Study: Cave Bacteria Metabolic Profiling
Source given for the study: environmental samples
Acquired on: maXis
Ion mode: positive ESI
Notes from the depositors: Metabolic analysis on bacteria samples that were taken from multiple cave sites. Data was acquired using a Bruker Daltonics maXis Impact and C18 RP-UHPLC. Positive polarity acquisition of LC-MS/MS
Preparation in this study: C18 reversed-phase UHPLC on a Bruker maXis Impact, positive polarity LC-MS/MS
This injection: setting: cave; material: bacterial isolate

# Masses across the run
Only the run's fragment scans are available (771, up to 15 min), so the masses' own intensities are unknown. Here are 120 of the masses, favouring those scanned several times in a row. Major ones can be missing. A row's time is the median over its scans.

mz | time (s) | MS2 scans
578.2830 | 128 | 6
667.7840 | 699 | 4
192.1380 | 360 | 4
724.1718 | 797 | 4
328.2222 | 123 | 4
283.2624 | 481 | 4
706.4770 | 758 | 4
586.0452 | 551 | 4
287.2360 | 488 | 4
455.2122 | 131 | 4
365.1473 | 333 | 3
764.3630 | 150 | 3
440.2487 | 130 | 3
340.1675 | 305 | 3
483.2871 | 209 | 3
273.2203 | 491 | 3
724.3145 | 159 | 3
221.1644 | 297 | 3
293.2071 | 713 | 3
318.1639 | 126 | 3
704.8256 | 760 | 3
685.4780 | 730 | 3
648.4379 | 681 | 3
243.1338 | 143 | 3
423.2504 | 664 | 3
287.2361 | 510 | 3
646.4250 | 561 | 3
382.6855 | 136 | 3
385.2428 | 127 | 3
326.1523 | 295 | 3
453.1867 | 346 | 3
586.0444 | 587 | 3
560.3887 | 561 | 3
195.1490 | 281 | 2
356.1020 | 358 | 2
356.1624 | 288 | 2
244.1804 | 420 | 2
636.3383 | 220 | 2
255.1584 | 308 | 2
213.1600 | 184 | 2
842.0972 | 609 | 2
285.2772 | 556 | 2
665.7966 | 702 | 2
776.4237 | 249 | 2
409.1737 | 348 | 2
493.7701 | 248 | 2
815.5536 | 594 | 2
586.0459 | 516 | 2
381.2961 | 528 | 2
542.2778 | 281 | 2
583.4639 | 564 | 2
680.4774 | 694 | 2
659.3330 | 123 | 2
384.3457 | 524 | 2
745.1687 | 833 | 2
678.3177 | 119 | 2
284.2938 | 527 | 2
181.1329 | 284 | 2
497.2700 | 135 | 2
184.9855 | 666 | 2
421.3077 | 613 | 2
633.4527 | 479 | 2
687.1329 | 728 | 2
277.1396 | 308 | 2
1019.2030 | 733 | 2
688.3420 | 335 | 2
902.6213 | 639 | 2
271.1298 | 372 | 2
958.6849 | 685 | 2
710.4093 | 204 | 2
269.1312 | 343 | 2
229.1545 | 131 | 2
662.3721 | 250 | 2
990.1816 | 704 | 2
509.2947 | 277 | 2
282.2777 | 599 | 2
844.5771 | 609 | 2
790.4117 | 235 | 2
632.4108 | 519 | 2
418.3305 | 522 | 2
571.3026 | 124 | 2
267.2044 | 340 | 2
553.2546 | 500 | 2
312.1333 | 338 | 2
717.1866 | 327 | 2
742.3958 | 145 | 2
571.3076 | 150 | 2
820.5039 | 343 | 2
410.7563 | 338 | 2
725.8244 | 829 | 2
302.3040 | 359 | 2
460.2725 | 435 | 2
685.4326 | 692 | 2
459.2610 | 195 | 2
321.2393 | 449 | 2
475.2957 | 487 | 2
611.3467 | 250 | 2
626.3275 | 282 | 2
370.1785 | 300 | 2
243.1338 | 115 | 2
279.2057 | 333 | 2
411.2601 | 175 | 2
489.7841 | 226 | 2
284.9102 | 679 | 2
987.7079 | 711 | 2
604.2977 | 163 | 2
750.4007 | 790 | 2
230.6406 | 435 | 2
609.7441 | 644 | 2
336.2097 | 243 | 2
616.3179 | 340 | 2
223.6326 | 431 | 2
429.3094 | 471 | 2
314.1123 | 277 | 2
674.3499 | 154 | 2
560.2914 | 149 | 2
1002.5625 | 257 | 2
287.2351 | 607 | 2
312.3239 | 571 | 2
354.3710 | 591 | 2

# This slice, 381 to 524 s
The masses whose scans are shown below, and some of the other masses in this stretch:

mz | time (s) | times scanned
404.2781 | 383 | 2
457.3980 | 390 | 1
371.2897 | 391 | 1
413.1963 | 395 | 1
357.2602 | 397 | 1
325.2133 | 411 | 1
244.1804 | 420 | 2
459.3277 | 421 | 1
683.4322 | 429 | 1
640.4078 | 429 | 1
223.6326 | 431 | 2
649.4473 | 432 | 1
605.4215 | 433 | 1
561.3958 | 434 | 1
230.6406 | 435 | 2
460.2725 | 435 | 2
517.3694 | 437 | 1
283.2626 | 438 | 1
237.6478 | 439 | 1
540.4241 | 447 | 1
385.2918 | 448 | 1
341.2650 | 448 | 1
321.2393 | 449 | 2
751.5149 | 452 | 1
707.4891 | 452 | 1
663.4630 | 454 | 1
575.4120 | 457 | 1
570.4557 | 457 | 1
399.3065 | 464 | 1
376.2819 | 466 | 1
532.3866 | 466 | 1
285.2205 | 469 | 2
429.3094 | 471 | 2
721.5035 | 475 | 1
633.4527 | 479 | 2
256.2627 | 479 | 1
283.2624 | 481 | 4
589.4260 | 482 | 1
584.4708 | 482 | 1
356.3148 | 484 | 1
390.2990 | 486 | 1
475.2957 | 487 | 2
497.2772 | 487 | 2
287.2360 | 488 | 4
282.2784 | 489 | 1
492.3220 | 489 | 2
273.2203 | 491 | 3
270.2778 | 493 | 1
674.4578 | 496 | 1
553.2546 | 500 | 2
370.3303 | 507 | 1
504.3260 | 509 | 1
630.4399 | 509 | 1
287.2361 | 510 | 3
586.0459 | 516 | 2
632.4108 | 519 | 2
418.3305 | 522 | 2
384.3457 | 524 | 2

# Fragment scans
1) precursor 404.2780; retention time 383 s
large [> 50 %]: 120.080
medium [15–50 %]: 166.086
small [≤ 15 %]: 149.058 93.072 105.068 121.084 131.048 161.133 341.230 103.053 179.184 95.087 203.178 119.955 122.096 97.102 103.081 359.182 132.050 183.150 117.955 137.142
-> Tentative composition C24H38NO4+. Estimated probability 0.84.
Assigned peaks: 95.087 C7H11+; 97.102 C7H13+; 103.053 C8H7+; 120.080 C8H10N+; 122.096 C8H12N+; 131.048 C9H7O+; 161.133 C12H17+; 166.086 C9H12NO2+; 203.178 C15H23+

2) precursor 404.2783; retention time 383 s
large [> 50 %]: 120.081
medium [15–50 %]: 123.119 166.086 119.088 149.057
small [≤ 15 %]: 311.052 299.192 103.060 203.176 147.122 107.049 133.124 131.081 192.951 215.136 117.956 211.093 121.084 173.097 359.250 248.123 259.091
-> The ion is C24H38NO4+. Much of the strong signal is not assigned to this ion.

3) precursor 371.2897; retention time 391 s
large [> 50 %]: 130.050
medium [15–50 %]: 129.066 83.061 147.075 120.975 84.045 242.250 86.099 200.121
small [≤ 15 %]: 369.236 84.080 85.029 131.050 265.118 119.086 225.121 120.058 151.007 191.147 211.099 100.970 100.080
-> The ion is C20H39N2O4+. Estimated probability 0.96.
Assigned peaks: 83.061 C4H7N2+; 84.045 C4H6NO+; 84.080 C5H10N+; 85.029 C4H5O2+; 119.086 C9H11+; 129.066 C5H9N2O2+; 130.050 C5H8NO3+; 131.050 C9H7O+; 147.075 C5H11N2O3+; 242.250 C15H32NO+

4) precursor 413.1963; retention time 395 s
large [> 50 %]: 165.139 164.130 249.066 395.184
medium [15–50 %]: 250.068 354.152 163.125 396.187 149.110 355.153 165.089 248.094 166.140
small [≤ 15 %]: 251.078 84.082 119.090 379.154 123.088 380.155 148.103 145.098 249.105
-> Mass differences fit H2O to 395.184. Fragments with one fitting formula: 84.082 C5H10N+.

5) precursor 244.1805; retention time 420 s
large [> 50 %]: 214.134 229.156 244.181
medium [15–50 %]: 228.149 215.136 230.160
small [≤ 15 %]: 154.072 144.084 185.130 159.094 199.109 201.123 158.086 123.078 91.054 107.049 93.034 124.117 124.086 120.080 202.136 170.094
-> Formula candidates: C15H22N3+, score 0.24.

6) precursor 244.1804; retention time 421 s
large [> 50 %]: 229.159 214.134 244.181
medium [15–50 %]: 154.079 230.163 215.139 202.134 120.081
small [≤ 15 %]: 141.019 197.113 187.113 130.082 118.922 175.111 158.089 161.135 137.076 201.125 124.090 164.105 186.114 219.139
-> Mass differences fit C3H6 to 202.134. Formula candidates: C15H22N3+, score 0.32.

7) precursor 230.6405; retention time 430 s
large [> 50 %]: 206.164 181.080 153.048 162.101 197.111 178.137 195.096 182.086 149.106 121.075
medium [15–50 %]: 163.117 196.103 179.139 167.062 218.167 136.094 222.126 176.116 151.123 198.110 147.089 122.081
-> No annotation.

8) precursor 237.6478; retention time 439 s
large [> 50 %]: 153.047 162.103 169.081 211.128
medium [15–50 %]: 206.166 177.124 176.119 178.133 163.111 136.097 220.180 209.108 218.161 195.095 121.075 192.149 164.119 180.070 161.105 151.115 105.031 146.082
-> No annotation.

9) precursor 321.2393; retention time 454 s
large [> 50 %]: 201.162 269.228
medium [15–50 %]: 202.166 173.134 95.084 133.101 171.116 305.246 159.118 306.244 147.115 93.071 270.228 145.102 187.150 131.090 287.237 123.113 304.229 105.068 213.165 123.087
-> Tentative composition C20H33O3+. A better scan would help confirm this.

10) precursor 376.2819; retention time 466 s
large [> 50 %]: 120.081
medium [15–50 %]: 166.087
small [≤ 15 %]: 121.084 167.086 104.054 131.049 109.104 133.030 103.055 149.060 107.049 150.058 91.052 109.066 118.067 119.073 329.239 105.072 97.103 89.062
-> Ion C23H38NO3+, likely [M+H]+ of C23H37NO3; structure open. Estimated probability 0.94.
Structure candidates for C23H37NO3 [M+H]+, most likely first: N-Tetradecanoylphenylalanine, CCCCCCCCCCCCCC(=O)NC(Cc1ccccc1)C(=O)O: 0.33; something else: 0.67
Assigned peaks: 120.081 C8H10N+; 131.049 C9H7O+; 166.087 C9H12NO2+; 167.086 C13H11+

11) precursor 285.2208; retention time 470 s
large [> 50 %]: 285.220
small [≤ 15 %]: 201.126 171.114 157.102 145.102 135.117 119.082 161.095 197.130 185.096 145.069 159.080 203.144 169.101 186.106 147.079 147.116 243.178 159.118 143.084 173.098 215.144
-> Tentative composition C20H29O+. Estimated probability 0.81.
Assigned peaks: 135.117 C10H15+; 143.084 C11H11+; 145.102 C11H13+; 147.116 C11H15+; 157.102 C12H13+; 159.080 C11H11O+; 159.118 C12H15+; 161.095 C11H13O+; 169.101 C13H13+; 173.098 C12H13O+; 185.096 C13H13O+; 201.126 C14H17O+ loss of C6H12; 203.144 C14H19O+ loss of C6H10; 215.144 C15H19O+ loss of C5H10; 285.220 precursor

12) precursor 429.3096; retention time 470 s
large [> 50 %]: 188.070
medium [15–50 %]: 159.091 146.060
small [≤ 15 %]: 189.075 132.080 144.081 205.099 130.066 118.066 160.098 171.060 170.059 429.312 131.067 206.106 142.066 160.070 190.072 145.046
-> Ion C26H41N2O3+, likely [M+H]+ of C26H40N2O3; structure open. Estimated probability 0.97.
Structure candidates for C26H40N2O3 [M+H]+, most likely first: 3-(1H-indol-3-yl)-2-(pentadecanoylamino)propanoic acid, CCCCCCCCCCCCCCC(=O)NC(Cc1c[nH]c2ccccc12)C(=O)O (in silico): 0.12; something else: 0.88
Assigned peaks: 130.066 C9H8N+; 132.080 C9H10N+; 144.081 C10H10N+; 146.060 C9H8NO+; 159.091 C10H11N2+; 188.070 C11H10NO2+; 429.312 precursor

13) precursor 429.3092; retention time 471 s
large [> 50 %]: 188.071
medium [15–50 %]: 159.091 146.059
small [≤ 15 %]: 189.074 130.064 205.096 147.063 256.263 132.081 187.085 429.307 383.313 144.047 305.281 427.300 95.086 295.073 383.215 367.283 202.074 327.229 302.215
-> Ion C26H41N2O3+, likely [M+H]+ of C26H40N2O3; structure open. Estimated probability 0.95.
Structure candidates for C26H40N2O3 [M+H]+, most likely first: 3-(1H-indol-3-yl)-2-(pentadecanoylamino)propanoic acid, CCCCCCCCCCCCCCC(=O)NC(Cc1c[nH]c2ccccc12)C(=O)O (in silico): 0.12; something else: 0.88
Assigned peaks: 130.064 C9H8N+; 132.081 C9H10N+; 146.059 C9H8NO+; 159.091 C10H11N2+; 187.085 C11H11N2O+; 188.071 C11H10NO2+; 205.096 C11H13N2O2+; 256.263 C16H34NO+

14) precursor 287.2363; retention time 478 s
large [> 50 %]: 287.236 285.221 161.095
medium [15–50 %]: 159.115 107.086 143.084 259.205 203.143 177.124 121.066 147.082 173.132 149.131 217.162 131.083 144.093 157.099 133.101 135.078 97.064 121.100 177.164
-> The ion is C20H31O+. Estimated probability 1.00.
Assigned peaks: 97.064 C6H9O+; 107.086 C8H11+; 121.066 C8H9O+; 121.100 C9H13+; 133.101 C10H13+; 143.084 C11H11+; 147.082 C10H11O+; 149.131 C11H17+; 159.115 C12H15+; 161.095 C11H13O+; 173.132 C13H17+; 177.164 C13H21+; 203.143 C14H19O+ loss of C6H12; 259.205 C18H27O+ loss of C2H4; 287.236 precursor

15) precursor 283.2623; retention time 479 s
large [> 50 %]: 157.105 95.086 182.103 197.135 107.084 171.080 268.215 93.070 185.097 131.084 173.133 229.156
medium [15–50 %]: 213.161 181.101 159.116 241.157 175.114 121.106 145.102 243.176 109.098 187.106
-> Tentative composition C18H35O2+. Much of the strong signal is not assigned to this ion.

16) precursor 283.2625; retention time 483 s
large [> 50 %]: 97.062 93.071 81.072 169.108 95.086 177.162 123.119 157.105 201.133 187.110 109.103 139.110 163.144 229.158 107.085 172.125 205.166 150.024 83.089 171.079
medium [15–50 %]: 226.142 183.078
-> Tentative composition C18H35O2+. Much of the strong signal is not assigned to this ion.

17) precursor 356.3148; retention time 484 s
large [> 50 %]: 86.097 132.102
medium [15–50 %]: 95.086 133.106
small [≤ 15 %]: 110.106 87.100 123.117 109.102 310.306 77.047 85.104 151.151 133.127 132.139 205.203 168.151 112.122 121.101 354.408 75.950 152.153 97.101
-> [M+H]+ of C21H41NO3; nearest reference CCCCCCCCCCCCCCC(=O)NC(CC(C)C)C(=O)O, or a close isomer. The spectrum does not place double bonds or branches.
Assigned peaks: 86.097 C5H12N+; 95.086 C7H11+; 97.101 C7H13+; 109.102 C8H13+; 123.117 C9H15+; 132.102 C6H14NO2+

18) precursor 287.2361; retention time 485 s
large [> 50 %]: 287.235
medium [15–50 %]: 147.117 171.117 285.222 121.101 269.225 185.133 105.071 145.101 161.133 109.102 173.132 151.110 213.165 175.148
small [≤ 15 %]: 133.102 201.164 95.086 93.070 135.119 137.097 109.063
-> The ion is C20H31O+. Estimated probability 1.00.
Assigned peaks: 93.070 C7H9+; 95.086 C7H11+; 105.071 C8H9+; 109.063 C7H9O+; 109.102 C8H13+; 121.101 C9H13+; 133.102 C10H13+; 135.119 C10H15+; 137.097 C9H13O+; 145.101 C11H13+; 147.117 C11H15+; 151.110 C10H15O+; 161.133 C12H17+; 171.117 C13H15+; 173.132 C13H17+; 175.148 C13H19+; 185.133 C14H17+; 201.164 C15H21+ loss of C5H10O; 213.165 C16H21+ loss of C4H10O; 269.225 C20H29+ loss of H2O; 287.235 precursor

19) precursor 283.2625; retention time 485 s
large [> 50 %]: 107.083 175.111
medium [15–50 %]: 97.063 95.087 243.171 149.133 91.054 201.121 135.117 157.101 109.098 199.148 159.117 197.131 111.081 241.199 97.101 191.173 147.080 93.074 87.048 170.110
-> Fragments with one fitting formula: 97.101 C7H13+, 95.087 C7H11+.

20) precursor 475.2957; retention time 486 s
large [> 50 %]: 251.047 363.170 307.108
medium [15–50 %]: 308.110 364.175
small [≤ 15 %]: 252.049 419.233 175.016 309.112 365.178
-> [M+H]+ of C28H43O4P; best candidate, uncertain: bis(2,4-ditert-butylphenyl) hydrogen phosphate, CC(C)(C)c1ccc(OP(=O)(O)Oc2ccc(C(C)(C)C)cc2C(C)(C)C)c(C(C)(C)C)c1. Estimated probability 0.57.
Structure candidates for C28H43O4P [M+H]+, most likely first: bis(2,4-ditert-butylphenyl) hydrogen phosphate, CC(C)(C)c1ccc(OP(=O)(O)Oc2ccc(C(C)(C)C)cc2C(C)(C)C)c(C(C)(C)C)c1: 0.57; something else: 0.43
Assigned peaks: 307.108 C16H20O4P+; 363.170 C20H28O4P+; 419.233 C24H36O4P+ loss of C4H8

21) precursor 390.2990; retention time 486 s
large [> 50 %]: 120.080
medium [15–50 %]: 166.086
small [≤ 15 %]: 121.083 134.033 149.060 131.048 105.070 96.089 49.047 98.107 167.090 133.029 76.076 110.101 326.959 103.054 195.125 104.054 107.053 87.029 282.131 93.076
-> [M+H]+ of C24H39NO3. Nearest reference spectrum Phe-C15:0, CCCCCCCCCCCCCCC(=O)NC(Cc1ccccc1)C(=O)O; the fit is partial, so an isomer is as likely. Chain isomers are possible.
Assigned peaks: 103.054 C8H7+; 120.080 C8H10N+; 131.048 C9H7O+; 149.060 C9H9O2+; 166.086 C9H12NO2+

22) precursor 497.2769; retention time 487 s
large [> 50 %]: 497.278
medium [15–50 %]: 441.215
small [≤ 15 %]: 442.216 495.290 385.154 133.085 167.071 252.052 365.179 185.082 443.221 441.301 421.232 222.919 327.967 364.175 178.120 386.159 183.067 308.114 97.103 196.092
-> Appears at about the same time as scan 20, and together they fit one molecule, C28H43O4P, as [M+H]+ there and [M+Na]+ here. [M+Na]+ of C28H43O4P; best candidate, uncertain: bis(2,4-ditert-butylphenyl) hydrogen phosphate, CC(C)(C)c1ccc(OP(=O)(O)Oc2ccc(C(C)(C)C)cc2C(C)(C)C)c(C(C)(C)C)c1. Another ion of the same compound would help confirm this. Estimated probability 0.54.
Assigned peaks: 385.154 C20H27NaO4P+; 441.215 C24H35NaO4P+ loss of C4H8; 497.278 precursor

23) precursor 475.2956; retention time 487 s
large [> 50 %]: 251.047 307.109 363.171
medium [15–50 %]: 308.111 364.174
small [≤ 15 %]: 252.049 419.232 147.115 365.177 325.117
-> Ion C28H44O4P+, likely [M+H]+ of C28H43O4P; structure open. Estimated probability 0.90.
Assigned peaks: 147.115 C11H15+; 307.109 C16H20O4P+; 363.171 C20H28O4P+; 419.232 C24H36O4P+ loss of C4H8

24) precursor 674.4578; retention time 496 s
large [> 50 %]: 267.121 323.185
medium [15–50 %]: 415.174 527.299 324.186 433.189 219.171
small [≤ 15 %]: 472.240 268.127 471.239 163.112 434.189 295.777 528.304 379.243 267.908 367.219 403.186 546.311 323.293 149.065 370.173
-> [M+NH4]+ of C39H60O8, probably CC(C)(C)c1cc(CCC(=O)OCC(CO)(CO)COC(=O)CCc2cc(C(C)(C)C)c(O)c(C(C)(C)C)c2)cc(C(C)(C)C)c1O. Estimated probability 0.75.
Structure candidates for C39H60O8 [M+NH4]+, most likely first: CC(C)(C)c1cc(CCC(=O)OCC(CO)(CO)COC(=O)CCc2cc(C(C)(C)C)c(O)c(C(C)(C)C)c2)cc(C(C)(C)C)c1O: 0.75; something else: 0.25
Assigned peaks: 163.112 C11H15O+; 267.121 C14H19O5+; 323.185 C18H27O5+; 323.293 C21H39O2+; 433.189 C23H29O8+; 546.311 C30H44NO8+

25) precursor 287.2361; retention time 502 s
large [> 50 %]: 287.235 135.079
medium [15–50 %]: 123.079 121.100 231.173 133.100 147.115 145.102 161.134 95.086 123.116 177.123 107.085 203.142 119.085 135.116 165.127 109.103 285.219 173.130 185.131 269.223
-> The ion is C20H31O+. Estimated probability 1.00.
Assigned peaks: 95.086 C7H11+; 107.085 C8H11+; 109.103 C8H13+; 119.085 C9H11+; 121.100 C9H13+; 123.079 C8H11O+; 123.116 C9H15+; 133.100 C10H13+; 135.079 C9H11O+; 135.116 C10H15+; 145.102 C11H13+; 147.115 C11H15+; 161.134 C12H17+; 165.127 C11H17O+; 185.131 C14H17+; 203.142 C14H19O+ loss of C6H12; 231.173 C16H23O+ loss of C4H8; 287.235 precursor

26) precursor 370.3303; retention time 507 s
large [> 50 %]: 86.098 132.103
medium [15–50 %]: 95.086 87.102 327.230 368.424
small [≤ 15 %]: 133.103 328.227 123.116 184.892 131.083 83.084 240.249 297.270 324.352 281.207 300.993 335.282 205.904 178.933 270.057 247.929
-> The ion is C22H44NO3+. Estimated probability 0.99.
Assigned peaks: 83.084 C6H11+; 86.098 C5H12N+; 95.086 C7H11+; 123.116 C9H15+; 132.103 C6H14NO2+; 133.103 C10H13+

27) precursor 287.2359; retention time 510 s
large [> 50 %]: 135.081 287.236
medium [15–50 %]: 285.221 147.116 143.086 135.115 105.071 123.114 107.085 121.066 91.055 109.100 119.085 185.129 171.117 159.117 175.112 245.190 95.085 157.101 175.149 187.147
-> The ion is C20H31O+. Estimated probability 0.98.
Assigned peaks: 91.055 C7H7+; 95.085 C7H11+; 105.071 C8H9+; 107.085 C8H11+; 109.100 C8H13+; 119.085 C9H11+; 121.066 C8H9O+; 135.081 C9H11O+; 143.086 C11H11+; 147.116 C11H15+; 157.101 C12H13+; 159.117 C12H15+; 171.117 C13H15+; 175.112 C12H15O+; 175.149 C13H19+; 187.147 C14H19+; 245.190 C17H25O+ loss of C3H6; 287.236 precursor

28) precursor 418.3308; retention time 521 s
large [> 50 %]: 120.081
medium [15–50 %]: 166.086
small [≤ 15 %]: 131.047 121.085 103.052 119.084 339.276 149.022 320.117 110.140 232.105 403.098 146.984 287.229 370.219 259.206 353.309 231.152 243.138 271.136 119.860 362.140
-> Ion C26H44NO3+, likely [M+H]+ of C26H43NO3; structure open. Estimated probability 0.90.
Assigned peaks: 119.084 C9H11+; 120.081 C8H10N+; 149.022 C8H5O3+; 166.086 C9H12NO2+; 259.206 C18H27O+

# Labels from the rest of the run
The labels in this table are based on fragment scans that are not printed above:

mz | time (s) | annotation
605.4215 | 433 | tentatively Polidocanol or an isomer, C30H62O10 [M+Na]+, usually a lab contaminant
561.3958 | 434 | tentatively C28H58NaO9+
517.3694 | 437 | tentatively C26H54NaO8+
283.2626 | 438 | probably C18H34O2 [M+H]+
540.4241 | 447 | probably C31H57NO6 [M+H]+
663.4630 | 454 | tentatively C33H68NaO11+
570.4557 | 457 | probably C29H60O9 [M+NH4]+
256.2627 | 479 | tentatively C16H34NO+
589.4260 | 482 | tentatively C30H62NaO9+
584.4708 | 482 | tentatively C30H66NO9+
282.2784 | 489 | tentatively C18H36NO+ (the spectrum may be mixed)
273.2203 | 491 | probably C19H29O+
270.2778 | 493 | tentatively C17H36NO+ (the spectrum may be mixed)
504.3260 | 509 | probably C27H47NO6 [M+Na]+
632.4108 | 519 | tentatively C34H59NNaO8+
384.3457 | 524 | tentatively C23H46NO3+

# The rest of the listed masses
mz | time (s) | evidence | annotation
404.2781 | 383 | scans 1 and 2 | tentatively C24H38NO4+
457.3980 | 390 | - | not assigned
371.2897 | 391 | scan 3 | C20H39N2O4+
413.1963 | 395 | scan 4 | not assigned
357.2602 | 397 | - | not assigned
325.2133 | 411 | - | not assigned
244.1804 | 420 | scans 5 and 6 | not assigned
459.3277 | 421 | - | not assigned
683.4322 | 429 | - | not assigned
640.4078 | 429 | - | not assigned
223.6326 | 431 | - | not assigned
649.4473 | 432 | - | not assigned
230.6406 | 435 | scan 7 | not assigned
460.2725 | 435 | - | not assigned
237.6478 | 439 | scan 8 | not assigned
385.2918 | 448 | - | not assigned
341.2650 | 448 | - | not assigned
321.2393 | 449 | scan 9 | tentatively C20H33O3+
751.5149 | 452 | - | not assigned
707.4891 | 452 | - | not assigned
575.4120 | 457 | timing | probably [M+Na]+ of the molecule that gives 570.4557 (C29H60O9)
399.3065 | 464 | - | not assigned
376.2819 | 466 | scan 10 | probably C23H37NO3 [M+H]+
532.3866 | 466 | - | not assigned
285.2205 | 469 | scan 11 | tentatively C20H29O+
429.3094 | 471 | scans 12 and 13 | probably C26H40N2O3 [M+H]+
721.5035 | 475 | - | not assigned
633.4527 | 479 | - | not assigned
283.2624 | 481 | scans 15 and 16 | tentatively C18H35O2+ (the spectrum may be mixed)
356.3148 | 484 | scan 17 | tentatively CCCCCCCCCCCCCCC(=O)NC(CC(C)C)C(=O)O or an isomer, C21H41NO3 [M+H]+
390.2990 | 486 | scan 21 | tentatively Phe-C15:0 or an isomer, C24H39NO3 [M+H]+
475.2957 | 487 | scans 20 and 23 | tentatively bis(2,4-ditert-butylphenyl) hydrogen phosphate, C28H43O4P [M+H]+, usually a lab contaminant
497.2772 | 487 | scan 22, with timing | probably [M+Na]+ of the molecule that gives 475.2957 (C28H43O4P), usually a lab contaminant
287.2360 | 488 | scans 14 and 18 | C20H31O+
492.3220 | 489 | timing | probably [M+NH4]+ of the molecule that gives 475.2957 (C28H43O4P), usually a lab contaminant
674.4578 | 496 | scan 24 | likely CC(C)(C)c1cc(CCC(=O)OCC(CO)(CO)COC(=O)CCc2cc(C(C)(C)C)c(O)c(C(C)(C)C)c2)cc(C(C)(C)C)c1O, C39H60O8 [M+NH4]+, usually a lab contaminant
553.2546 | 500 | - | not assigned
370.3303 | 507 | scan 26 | C22H44NO3+
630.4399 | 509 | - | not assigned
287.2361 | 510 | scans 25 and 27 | C20H31O+
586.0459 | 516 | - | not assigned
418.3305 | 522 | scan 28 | probably C26H43NO3 [M+H]+

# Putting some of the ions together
- At 457 s, 2 masses probably come from one molecule, C29H60O9: 570.4557 [M+NH4]+ and 575.4120 [M+Na]+.
- At 487 s, 3 masses probably come from one molecule, tentatively bis(2,4-ditert-butylphenyl) hydrogen phosphate (C28H43O4P), usually a lab contaminant: 475.2957 [M+H]+, 497.2772 [M+Na]+ and 492.3220 [M+NH4]+.